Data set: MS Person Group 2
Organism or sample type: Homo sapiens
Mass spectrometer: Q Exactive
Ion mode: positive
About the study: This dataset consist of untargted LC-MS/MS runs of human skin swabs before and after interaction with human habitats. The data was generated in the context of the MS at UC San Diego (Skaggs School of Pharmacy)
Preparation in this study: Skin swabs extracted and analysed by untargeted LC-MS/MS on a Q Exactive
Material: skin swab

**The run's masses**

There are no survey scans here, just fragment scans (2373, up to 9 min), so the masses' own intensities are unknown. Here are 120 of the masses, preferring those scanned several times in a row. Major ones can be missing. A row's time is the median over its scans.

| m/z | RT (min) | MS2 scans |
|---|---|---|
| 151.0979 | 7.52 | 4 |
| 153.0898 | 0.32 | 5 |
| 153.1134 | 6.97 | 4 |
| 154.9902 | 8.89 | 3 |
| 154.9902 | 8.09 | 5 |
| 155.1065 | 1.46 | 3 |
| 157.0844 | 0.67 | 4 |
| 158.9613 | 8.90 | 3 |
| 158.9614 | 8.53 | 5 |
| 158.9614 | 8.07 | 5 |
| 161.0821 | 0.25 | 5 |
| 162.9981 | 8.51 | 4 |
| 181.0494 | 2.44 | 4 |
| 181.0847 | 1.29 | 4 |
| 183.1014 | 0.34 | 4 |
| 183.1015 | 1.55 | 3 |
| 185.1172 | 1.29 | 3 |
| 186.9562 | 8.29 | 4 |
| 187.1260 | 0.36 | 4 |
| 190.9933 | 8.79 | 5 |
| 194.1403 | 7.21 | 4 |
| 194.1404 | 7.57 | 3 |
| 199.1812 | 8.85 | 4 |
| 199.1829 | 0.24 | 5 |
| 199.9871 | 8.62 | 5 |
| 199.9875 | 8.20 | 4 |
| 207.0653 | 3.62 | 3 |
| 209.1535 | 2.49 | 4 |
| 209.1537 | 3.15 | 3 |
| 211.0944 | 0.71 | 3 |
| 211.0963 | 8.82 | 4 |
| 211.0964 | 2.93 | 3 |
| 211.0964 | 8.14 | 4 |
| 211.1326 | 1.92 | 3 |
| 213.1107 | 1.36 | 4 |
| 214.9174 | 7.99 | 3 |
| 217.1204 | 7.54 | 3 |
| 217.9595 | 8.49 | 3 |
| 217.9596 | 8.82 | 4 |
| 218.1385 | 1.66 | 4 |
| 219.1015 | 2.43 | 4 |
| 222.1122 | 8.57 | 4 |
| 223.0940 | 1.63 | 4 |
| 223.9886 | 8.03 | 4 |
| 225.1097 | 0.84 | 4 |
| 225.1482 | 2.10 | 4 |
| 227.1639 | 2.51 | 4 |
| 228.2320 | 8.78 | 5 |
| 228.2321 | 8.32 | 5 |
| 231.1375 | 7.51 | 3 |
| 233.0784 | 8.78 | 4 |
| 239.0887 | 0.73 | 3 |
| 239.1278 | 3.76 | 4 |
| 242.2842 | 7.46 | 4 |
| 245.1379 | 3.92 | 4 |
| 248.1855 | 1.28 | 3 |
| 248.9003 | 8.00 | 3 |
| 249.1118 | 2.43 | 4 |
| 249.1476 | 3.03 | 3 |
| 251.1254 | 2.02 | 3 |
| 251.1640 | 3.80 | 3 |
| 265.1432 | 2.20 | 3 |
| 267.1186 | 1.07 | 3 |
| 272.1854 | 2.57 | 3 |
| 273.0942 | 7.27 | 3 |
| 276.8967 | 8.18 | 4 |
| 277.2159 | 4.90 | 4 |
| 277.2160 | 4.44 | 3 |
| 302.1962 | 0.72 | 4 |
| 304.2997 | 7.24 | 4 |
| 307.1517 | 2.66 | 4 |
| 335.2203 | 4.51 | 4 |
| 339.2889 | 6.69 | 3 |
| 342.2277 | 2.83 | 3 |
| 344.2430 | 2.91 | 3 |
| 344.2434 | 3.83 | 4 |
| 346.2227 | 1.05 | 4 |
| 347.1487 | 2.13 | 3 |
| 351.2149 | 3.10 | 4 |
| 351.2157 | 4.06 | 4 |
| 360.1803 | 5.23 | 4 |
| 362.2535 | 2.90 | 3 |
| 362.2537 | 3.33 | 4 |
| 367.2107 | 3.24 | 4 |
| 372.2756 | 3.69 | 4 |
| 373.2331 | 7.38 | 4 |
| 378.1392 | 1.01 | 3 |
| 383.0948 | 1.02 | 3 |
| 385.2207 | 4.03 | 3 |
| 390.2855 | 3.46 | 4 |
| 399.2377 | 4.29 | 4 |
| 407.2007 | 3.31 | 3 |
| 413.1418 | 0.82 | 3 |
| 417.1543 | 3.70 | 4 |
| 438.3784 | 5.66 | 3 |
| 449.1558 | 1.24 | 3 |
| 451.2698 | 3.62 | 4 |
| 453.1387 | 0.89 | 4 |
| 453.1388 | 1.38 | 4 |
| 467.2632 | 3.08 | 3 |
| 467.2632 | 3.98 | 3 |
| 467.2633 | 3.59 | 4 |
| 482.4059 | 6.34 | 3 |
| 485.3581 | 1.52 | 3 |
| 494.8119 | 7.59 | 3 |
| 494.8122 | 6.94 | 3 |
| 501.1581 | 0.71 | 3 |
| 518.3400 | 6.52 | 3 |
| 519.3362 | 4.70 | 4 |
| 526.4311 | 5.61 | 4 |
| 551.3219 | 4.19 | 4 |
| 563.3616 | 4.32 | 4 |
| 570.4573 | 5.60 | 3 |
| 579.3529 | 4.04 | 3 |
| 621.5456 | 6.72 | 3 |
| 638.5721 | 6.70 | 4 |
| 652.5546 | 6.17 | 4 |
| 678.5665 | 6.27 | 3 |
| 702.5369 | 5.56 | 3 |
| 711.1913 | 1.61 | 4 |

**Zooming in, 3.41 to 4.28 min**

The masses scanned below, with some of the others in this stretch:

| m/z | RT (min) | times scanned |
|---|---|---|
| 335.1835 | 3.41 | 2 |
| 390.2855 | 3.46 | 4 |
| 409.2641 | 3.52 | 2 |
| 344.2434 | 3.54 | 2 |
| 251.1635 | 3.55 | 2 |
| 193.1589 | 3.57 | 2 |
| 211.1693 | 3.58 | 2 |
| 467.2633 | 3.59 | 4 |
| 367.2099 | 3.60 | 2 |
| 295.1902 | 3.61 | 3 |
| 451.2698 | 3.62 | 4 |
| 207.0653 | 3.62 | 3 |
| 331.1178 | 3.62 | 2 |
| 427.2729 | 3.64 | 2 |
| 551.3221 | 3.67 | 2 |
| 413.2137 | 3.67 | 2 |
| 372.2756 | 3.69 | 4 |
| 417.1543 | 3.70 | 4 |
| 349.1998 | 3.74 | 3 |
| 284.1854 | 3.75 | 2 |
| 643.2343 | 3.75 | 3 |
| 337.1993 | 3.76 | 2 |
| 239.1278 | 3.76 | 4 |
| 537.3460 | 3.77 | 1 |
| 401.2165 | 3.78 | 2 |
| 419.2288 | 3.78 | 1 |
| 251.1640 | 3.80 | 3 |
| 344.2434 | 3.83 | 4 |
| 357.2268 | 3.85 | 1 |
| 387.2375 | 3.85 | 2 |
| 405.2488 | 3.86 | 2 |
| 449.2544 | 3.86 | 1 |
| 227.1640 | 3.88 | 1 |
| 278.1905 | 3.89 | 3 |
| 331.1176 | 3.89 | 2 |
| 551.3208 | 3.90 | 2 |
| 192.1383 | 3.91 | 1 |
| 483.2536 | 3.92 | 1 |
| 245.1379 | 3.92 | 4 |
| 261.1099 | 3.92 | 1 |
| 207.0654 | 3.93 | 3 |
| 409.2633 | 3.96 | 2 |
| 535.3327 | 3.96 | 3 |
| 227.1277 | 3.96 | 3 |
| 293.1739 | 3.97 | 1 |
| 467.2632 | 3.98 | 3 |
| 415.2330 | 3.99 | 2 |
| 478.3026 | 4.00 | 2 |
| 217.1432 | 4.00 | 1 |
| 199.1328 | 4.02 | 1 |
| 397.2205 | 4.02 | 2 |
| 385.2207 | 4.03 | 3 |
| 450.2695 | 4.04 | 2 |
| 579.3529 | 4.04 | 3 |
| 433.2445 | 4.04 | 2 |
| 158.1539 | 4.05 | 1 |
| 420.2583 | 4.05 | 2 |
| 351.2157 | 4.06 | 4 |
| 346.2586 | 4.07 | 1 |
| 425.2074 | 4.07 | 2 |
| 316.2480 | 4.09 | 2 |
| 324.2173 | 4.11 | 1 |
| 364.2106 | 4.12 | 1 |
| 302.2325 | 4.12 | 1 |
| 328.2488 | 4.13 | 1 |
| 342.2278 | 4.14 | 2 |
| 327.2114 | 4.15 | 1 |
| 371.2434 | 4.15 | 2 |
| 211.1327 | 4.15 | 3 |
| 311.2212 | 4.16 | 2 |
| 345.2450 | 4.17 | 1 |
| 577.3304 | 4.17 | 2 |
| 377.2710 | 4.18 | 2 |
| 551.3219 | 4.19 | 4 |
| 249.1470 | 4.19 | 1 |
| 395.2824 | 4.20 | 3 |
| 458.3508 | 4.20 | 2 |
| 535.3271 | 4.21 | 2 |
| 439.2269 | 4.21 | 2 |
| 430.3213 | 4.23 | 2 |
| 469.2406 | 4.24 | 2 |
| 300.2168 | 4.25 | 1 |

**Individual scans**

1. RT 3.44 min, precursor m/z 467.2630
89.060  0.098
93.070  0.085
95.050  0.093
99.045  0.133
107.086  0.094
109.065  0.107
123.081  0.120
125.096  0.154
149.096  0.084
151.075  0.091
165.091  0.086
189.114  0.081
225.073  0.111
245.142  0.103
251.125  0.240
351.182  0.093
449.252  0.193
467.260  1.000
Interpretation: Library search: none. Tentative formulas, best first: C24H36N4NaO4+, score 0.10. Losses from the precursor: H2O to 449.252. Low-mass fragments fit 109.065 C7H9O+, 107.086 C8H11+, 99.045 C5H7O2+, 95.050 C6H7O+, 89.060 C4H9O2+.

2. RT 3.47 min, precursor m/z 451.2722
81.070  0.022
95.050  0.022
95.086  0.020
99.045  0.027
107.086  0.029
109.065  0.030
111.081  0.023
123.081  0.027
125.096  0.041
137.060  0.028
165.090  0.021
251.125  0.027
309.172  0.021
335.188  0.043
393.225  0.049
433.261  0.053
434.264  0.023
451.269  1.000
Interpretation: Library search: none. No confident formula. Losses from the precursor: H2O to 433.261. Low-mass fragments fit 111.081 C7H11O+, 109.065 C7H9O+, 107.086 C8H11+, 99.045 C5H7O2+, 95.050 C6H7O+.

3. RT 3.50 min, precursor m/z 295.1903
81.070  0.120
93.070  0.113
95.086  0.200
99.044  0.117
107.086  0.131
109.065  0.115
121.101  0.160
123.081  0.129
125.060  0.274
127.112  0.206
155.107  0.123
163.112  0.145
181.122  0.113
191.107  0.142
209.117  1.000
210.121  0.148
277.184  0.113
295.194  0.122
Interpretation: Assigned ions: 209.117 C12H17O3+, 127.112 C8H15O+, 125.060 C7H9O2+, 95.086 C7H11+. Likely formula C17H26O4 ([M+H]+, ion C17H27O4+).

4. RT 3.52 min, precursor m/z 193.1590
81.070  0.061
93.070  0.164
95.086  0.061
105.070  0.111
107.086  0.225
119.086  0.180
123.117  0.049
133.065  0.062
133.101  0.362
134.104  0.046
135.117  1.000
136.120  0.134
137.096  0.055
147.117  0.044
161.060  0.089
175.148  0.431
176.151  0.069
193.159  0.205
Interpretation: Peaks explained: 175.148 C13H19+, 135.117 C10H15+. Likely formula C13H20O ([M+H]+, ion C13H21O+).
Possible structures for C13H20O [M+H]+ (probability):
- Ionone, CC(=O)C=CC1C(C)=CCCC1(C)C 10%
- 1-(3-methyl-6-prop-1-en-2-ylcyclohex-2-en-1-yl)propan-2-one, C=C(C)C1CCC(C)=CC1CC(C)=O 5%
- pseudoionone, CC(=O)C=CC=C(C)CCC=C(C)C 4%
- other 81%

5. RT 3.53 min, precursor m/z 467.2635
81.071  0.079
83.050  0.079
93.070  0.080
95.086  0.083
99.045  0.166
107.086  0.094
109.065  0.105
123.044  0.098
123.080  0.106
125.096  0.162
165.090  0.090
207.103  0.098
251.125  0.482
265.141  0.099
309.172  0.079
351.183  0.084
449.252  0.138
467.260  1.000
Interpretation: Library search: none. No confident formula. Low-mass fragments fit 109.065 C7H9O+, 107.086 C8H11+, 99.045 C5H7O2+, 95.086 C7H11+, 93.070 C7H9+.

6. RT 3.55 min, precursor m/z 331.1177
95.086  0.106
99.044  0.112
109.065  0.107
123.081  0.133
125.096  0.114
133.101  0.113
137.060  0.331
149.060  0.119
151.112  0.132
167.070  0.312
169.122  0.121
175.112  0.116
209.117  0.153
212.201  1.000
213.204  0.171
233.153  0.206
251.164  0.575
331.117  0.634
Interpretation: Ion formula C18H19O6+; adduct and structure open. A better scan would help confirm this.

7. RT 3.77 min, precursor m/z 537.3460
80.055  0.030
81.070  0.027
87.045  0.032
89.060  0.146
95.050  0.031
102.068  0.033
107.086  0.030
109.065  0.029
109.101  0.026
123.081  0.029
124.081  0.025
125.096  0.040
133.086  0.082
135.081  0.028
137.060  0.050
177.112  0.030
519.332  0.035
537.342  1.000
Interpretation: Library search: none. Tentative formulas, best first: C27H53O8S+, score 0.11. Low-mass fragments fit 133.086 C6H13O3+, 107.086 C8H11+, 95.050 C6H7O+, 89.060 C4H9O2+, 87.045 C4H7O2+.

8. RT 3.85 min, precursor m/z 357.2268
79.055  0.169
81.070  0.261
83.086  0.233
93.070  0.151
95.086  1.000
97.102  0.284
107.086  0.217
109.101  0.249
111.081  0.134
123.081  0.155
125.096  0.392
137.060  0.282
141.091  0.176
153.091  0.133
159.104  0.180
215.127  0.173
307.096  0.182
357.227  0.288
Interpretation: Peaks explained: 137.060 C8H9O2+, 109.101 C8H13+, 97.102 C7H13+, 95.086 C7H11+, 83.086 C6H11+, 81.070 C6H9+. Likely formula C19H32O6 ([M+H]+, ion C19H33O6+).

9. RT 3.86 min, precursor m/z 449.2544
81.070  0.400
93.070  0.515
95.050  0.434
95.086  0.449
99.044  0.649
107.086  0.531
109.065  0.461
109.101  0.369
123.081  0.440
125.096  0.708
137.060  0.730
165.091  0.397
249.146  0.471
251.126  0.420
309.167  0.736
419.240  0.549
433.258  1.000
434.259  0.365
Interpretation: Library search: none. No confident formula. Low-mass fragments fit 109.065 C7H9O+, 107.086 C8H11+, 99.044 C5H7O2+, 95.086 C7H11+, 93.070 C7H9+.

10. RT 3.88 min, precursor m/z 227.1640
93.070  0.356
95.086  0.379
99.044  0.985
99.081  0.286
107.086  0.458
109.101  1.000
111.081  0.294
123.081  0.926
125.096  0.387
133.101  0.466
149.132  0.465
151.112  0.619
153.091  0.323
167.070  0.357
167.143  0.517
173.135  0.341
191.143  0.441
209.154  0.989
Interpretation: Peaks explained: 209.154 C13H21O2+, 151.112 C10H15O+, 109.101 C8H13+, 99.044 C5H7O2+. Likely formula C13H22O3 ([M+H]+, ion C13H23O3+).

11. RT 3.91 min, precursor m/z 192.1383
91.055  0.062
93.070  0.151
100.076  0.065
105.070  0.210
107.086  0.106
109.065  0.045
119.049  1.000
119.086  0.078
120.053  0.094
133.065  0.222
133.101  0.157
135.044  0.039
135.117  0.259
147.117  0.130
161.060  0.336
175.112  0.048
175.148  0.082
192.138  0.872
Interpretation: Fragments: 135.117 C10H15+, 133.065 C9H9O+, 119.049 C8H7O+, 105.070 C8H9+. Ion formula C12H18NO+; adduct and structure open.

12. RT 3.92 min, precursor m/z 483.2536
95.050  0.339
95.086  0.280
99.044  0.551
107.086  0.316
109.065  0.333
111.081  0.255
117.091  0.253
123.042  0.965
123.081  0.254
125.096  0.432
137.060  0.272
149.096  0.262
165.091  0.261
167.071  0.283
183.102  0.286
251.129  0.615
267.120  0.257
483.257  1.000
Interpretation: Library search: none. No confident formula. Low-mass fragments fit 109.065 C7H9O+, 107.086 C8H11+, 99.044 C5H7O2+, 95.086 C7H11+, 95.050 C6H7O+.

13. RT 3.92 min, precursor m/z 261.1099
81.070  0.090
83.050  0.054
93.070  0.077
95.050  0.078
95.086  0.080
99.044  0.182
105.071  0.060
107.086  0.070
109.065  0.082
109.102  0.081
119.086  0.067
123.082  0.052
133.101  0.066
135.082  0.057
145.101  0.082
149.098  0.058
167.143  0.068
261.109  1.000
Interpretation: Likely formula C13H18O4 ([M+Na]+, ion C13H18NaO4+). Likely class: Benzene and substituted derivatives. This ion alone may not settle the call.

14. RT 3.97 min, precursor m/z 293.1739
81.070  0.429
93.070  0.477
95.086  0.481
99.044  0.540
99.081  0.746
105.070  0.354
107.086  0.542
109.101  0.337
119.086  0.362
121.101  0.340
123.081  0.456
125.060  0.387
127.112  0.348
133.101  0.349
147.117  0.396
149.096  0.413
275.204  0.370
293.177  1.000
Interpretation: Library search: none. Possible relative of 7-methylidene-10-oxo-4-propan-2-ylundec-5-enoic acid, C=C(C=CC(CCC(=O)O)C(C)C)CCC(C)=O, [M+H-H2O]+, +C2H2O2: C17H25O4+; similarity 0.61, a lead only. Tentative formulas, best first: C17H25O4+, score 0.54. Under C17H25O4+: fragment formulas: 107.086 C8H11+, 99.081 C6H11O+. Losses from the precursor: C6H10O4 to 147.117.

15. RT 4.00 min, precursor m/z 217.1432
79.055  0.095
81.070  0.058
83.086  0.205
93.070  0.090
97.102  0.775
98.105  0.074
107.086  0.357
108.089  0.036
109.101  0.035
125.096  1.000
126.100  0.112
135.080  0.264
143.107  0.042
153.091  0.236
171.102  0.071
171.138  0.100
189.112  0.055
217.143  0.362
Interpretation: Peaks explained: 153.091 C9H13O2+, 107.086 C8H11+, 97.102 C7H13+, 83.086 C6H11+. Ion formula C11H21O4+; adduct and structure open.

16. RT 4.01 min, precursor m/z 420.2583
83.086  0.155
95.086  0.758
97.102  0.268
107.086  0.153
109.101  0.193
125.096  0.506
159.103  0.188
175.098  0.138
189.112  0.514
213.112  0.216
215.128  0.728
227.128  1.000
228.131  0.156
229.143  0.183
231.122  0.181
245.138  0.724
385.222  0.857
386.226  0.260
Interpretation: Best ion formula, uncertain: C20H38NO8+.

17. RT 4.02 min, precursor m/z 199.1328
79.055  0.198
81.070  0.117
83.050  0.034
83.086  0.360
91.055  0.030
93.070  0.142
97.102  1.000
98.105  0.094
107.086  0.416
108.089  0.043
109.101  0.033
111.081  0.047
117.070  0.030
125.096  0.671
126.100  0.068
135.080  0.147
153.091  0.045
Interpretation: Ion formula C11H19O3+; adduct and structure open.
Possible structures for C11H20O4 [M+H-H2O]+ (probability):
- azelaic acid monoethyl ester, CCOC(=O)CCCCCCCC(=O)O 30%
- other 70%

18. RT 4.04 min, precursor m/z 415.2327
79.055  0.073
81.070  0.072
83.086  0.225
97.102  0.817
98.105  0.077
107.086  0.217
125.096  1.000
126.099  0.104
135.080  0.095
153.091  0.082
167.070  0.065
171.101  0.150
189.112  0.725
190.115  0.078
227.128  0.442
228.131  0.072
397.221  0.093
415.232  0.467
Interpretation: Fragments: 227.128 C12H19O4+, 189.112 C9H17O4+, 171.101 C9H15O3+, 107.086 C8H11+, 97.102 C7H13+, 83.086 C6H11+. Ion formula C21H35O8+; adduct and structure open.

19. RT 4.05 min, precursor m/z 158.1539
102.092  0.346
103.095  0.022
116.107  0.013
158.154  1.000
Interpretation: Likely formula C9H19NO ([M+H]+, ion C9H20NO+).

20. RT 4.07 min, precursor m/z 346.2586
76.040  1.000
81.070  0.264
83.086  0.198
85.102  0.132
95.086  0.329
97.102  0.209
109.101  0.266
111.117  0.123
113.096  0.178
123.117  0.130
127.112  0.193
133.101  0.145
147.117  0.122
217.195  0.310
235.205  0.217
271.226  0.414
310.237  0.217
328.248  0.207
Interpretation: Fragments: 271.226 C16H31O3+, 76.040 C2H6NO2+. Likely formula C18H35NO5 ([M+H]+, ion C18H36NO5+). Likely class: Carboxylic acids and derivatives.

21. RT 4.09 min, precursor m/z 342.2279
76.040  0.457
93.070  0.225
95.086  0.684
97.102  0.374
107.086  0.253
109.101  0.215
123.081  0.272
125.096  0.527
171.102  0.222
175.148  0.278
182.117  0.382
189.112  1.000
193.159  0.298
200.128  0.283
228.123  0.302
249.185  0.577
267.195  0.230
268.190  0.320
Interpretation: Assigned ions: 189.112 C9H17O4+, 95.086 C7H11+. A weak lead: FA 16:2;O2 amide of glycine, C18H31NO5, [M+H]+.

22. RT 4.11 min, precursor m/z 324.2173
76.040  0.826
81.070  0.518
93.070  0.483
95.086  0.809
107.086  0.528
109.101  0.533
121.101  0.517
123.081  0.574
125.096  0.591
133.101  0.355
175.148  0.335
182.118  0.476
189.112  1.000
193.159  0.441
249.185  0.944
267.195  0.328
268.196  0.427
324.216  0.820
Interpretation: Appears at about the same time as scan 21, and together they fit one molecule, C18H31NO5, as [M+H]+ there and [M+H-H2O]+ here. The ion is then C18H30NO4+.

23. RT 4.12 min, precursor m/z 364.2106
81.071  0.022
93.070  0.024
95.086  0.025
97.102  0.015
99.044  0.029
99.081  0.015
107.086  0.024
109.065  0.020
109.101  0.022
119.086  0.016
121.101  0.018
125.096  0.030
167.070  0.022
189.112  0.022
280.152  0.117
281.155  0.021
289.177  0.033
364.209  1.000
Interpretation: Appears at about the same time as scan 21, and together they fit one molecule, C18H31NO5, as [M+H]+ there and [M+Na]+ here. From this scan alone: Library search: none. No confident formula. Low-mass fragments fit 109.101 C8H13+, 107.086 C8H11+, 99.044 C5H7O2+, 95.086 C7H11+, 93.070 C7H9+.

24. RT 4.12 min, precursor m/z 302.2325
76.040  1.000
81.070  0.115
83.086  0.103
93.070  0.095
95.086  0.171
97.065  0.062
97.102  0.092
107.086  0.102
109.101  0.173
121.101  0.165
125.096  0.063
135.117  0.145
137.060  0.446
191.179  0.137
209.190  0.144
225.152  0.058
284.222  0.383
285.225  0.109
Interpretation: Assigned product ions: 284.222 C16H30NO3+, 137.060 C8H9O2+, 76.040 C2H6NO2+. Likely formula C16H31NO4 ([M+H]+, ion C16H32NO4+). Likely class: Carboxylic acids and derivatives.

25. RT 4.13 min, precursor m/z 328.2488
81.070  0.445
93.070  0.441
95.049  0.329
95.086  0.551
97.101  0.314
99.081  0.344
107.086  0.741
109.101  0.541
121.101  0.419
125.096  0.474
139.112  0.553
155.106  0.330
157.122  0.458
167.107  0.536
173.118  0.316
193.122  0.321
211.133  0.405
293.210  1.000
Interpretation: Appears at about the same time as scan 20, and the two masses fit one molecule, C18H35NO5, as [M+H]+ there and [M+H-H2O]+ here. The ion is then C18H34NO4+.

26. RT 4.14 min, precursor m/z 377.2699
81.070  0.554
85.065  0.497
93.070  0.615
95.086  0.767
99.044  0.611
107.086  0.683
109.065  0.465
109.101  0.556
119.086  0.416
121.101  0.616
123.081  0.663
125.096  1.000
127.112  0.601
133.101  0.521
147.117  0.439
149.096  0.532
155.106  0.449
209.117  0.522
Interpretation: Assigned ions: 107.086 C8H11+, 95.086 C7H11+, 93.070 C7H9+. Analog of 5-(1,2,4a,5-tetramethyl-7-oxo-3,4,8,8a-tetrahydro-2H-naphthalen-1-yl)-3-methylpentanoic acid (CC1=CC(=O)CC2C1(C)CCC(C)C2(C)CCC(C)CC(=O)O); mass difference +56.0262, +C3H4O. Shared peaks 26, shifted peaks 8. That gives C23H36O4 ([M+H]+). The scaffold is a hypothesis.

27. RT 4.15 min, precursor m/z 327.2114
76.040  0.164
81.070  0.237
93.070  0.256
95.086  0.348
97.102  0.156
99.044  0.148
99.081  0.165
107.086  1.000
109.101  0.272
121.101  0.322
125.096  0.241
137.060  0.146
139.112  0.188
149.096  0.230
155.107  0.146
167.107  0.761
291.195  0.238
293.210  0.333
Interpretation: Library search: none. No confident formula. Low-mass fragments fit 109.101 C8H13+, 107.086 C8H11+, 95.086 C7H11+, 93.070 C7H9+, 81.070 C6H9+.

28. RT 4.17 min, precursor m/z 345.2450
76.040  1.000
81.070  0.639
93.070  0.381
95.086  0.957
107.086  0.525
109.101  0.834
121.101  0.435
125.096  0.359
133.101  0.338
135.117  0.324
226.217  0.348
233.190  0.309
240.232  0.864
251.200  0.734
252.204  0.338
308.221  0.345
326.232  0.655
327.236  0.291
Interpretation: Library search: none. No confident formula. Low-mass fragments fit 109.101 C8H13+, 107.086 C8H11+, 95.086 C7H11+, 81.070 C6H9+, 76.040 C2H6NO2+.

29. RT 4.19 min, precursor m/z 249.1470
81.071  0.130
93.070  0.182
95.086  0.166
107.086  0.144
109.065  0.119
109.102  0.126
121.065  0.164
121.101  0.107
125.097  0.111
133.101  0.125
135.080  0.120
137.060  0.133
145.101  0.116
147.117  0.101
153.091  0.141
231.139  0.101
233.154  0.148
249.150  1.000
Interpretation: Ion formula C15H21O3+; adduct and structure open. A better scan would help confirm this.

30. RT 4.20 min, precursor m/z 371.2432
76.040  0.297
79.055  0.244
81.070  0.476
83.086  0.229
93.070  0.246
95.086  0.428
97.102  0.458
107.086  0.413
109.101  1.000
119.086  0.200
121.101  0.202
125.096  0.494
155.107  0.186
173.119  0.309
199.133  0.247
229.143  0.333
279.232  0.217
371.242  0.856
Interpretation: Peaks explained: 109.101 C8H13+, 97.102 C7H13+, 81.070 C6H9+. The ion is best explained as C20H35O6+.

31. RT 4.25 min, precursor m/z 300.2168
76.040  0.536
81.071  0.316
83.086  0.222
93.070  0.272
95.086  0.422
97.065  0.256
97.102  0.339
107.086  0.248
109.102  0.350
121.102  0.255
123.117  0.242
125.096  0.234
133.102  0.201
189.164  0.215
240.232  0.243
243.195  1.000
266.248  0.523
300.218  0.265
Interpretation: Assigned product ions: 243.195 C14H27O3+, 109.102 C8H13+, 95.086 C7H11+, 76.040 C2H6NO2+. Likely formula C16H29NO4 ([M+H]+, ion C16H30NO4+). Likely class: Carboxylic acids and derivatives.

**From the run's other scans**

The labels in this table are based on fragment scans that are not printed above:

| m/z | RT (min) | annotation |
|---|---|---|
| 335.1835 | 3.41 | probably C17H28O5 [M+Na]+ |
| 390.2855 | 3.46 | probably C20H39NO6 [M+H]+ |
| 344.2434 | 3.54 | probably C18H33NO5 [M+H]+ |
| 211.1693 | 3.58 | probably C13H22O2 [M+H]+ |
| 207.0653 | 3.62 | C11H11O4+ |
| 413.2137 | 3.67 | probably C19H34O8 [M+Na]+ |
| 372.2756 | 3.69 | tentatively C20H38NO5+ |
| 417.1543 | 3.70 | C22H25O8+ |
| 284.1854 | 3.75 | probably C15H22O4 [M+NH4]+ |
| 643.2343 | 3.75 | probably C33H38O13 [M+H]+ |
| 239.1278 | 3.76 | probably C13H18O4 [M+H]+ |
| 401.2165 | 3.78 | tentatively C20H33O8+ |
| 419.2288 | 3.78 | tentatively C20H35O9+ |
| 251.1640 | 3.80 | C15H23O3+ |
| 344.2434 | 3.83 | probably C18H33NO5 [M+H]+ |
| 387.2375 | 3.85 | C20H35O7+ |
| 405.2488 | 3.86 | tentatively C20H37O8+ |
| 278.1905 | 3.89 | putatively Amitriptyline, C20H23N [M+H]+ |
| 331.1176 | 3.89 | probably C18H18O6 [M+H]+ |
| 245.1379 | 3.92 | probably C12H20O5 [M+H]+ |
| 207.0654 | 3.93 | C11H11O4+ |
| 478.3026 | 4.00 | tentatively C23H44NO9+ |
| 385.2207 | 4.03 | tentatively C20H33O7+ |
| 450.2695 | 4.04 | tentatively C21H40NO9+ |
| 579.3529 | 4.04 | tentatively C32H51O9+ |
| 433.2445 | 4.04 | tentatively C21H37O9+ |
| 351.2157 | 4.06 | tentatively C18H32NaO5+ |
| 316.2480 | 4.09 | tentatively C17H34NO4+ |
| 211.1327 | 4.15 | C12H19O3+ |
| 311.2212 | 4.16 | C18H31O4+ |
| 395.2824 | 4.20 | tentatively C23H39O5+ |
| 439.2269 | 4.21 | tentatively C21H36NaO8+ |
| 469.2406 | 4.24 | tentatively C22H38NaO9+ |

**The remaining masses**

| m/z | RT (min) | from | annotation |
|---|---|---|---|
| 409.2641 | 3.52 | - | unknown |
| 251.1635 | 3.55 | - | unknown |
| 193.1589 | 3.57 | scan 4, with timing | probably [M+H-H2O]+ of the molecule that gives 211.1693 (C13H22O2) |
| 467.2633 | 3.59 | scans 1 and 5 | unknown |
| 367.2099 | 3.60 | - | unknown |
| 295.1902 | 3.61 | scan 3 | probably C17H26O4 [M+H]+ |
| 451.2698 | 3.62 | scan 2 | unknown |
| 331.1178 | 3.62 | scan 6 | probably C18H19O6+ |
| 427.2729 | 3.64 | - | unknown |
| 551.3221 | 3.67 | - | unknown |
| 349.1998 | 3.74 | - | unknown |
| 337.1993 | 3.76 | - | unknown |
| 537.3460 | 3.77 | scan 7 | unknown |
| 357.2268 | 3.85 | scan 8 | probably C19H32O6 [M+H]+ |
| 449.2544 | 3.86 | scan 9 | unknown |
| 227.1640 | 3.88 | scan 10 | probably C13H22O3 [M+H]+ |
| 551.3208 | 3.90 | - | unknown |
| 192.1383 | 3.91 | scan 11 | C12H18NO+ |
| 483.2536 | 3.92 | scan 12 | unknown |
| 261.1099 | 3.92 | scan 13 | probably C13H18O4 [M+Na]+ |
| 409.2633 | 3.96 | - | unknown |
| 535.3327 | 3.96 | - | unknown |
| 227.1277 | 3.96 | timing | probably [M+H-H2O]+ of the molecule that gives 245.1379 (C12H20O5) |
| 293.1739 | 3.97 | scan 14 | unknown |
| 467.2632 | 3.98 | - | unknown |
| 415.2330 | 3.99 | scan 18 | C21H35O8+ |
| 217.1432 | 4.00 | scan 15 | C11H21O4+ |
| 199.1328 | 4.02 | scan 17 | C11H19O3+ |
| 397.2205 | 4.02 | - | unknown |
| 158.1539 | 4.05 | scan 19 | probably C9H19NO [M+H]+ |
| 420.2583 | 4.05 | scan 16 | tentatively C20H38NO8+ |
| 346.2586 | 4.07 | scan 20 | probably C18H35NO5 [M+H]+ |
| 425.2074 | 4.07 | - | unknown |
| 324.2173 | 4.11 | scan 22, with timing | probably [M+H-H2O]+ of the molecule that gives 342.2278 (tentatively FA 16:2;O2 amide of glycine) |
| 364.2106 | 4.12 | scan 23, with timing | probably [M+Na]+ of the molecule that gives 342.2278 (tentatively FA 16:2;O2 amide of glycine) |
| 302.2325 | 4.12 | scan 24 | probably C16H31NO4 [M+H]+ |
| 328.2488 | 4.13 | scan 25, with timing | probably [M+H-H2O]+ of the molecule that gives 346.2586 (C18H35NO5) |
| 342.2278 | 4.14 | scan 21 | tentatively FA 16:2;O2 amide of glycine, C18H31NO5 [M+H]+ |
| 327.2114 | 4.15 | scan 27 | unknown |
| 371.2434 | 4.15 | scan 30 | C20H35O6+ |
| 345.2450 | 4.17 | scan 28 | unknown |
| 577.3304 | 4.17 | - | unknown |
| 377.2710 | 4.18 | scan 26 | probably C23H36O4 [M+H]+ |
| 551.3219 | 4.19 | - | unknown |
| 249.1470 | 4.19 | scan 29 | probably C15H21O3+ |
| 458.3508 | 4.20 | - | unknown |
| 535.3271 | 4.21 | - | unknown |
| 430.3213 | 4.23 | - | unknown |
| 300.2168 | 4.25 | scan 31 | probably C16H29NO4 [M+H]+ |

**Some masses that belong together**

- At 3.58 min, 2 masses probably come from one molecule, C13H22O2: 211.1693 [M+H]+ and 193.1589 [M+H-H2O]+.
- At 3.92 min, 2 masses probably come from one molecule, C12H20O5: 245.1379 [M+H]+ and 227.1277 [M+H-H2O]+.
- At 4.07 min, 2 masses probably come from one molecule, C18H35NO5: 346.2586 [M+H]+ and 328.2488 [M+H-H2O]+.
- At 4.14 min, 3 masses probably come from one molecule, tentatively FA 16:2;O2 amide of glycine (C18H31NO5): 342.2278 [M+H]+, 364.2106 [M+Na]+ and 324.2173 [M+H-H2O]+.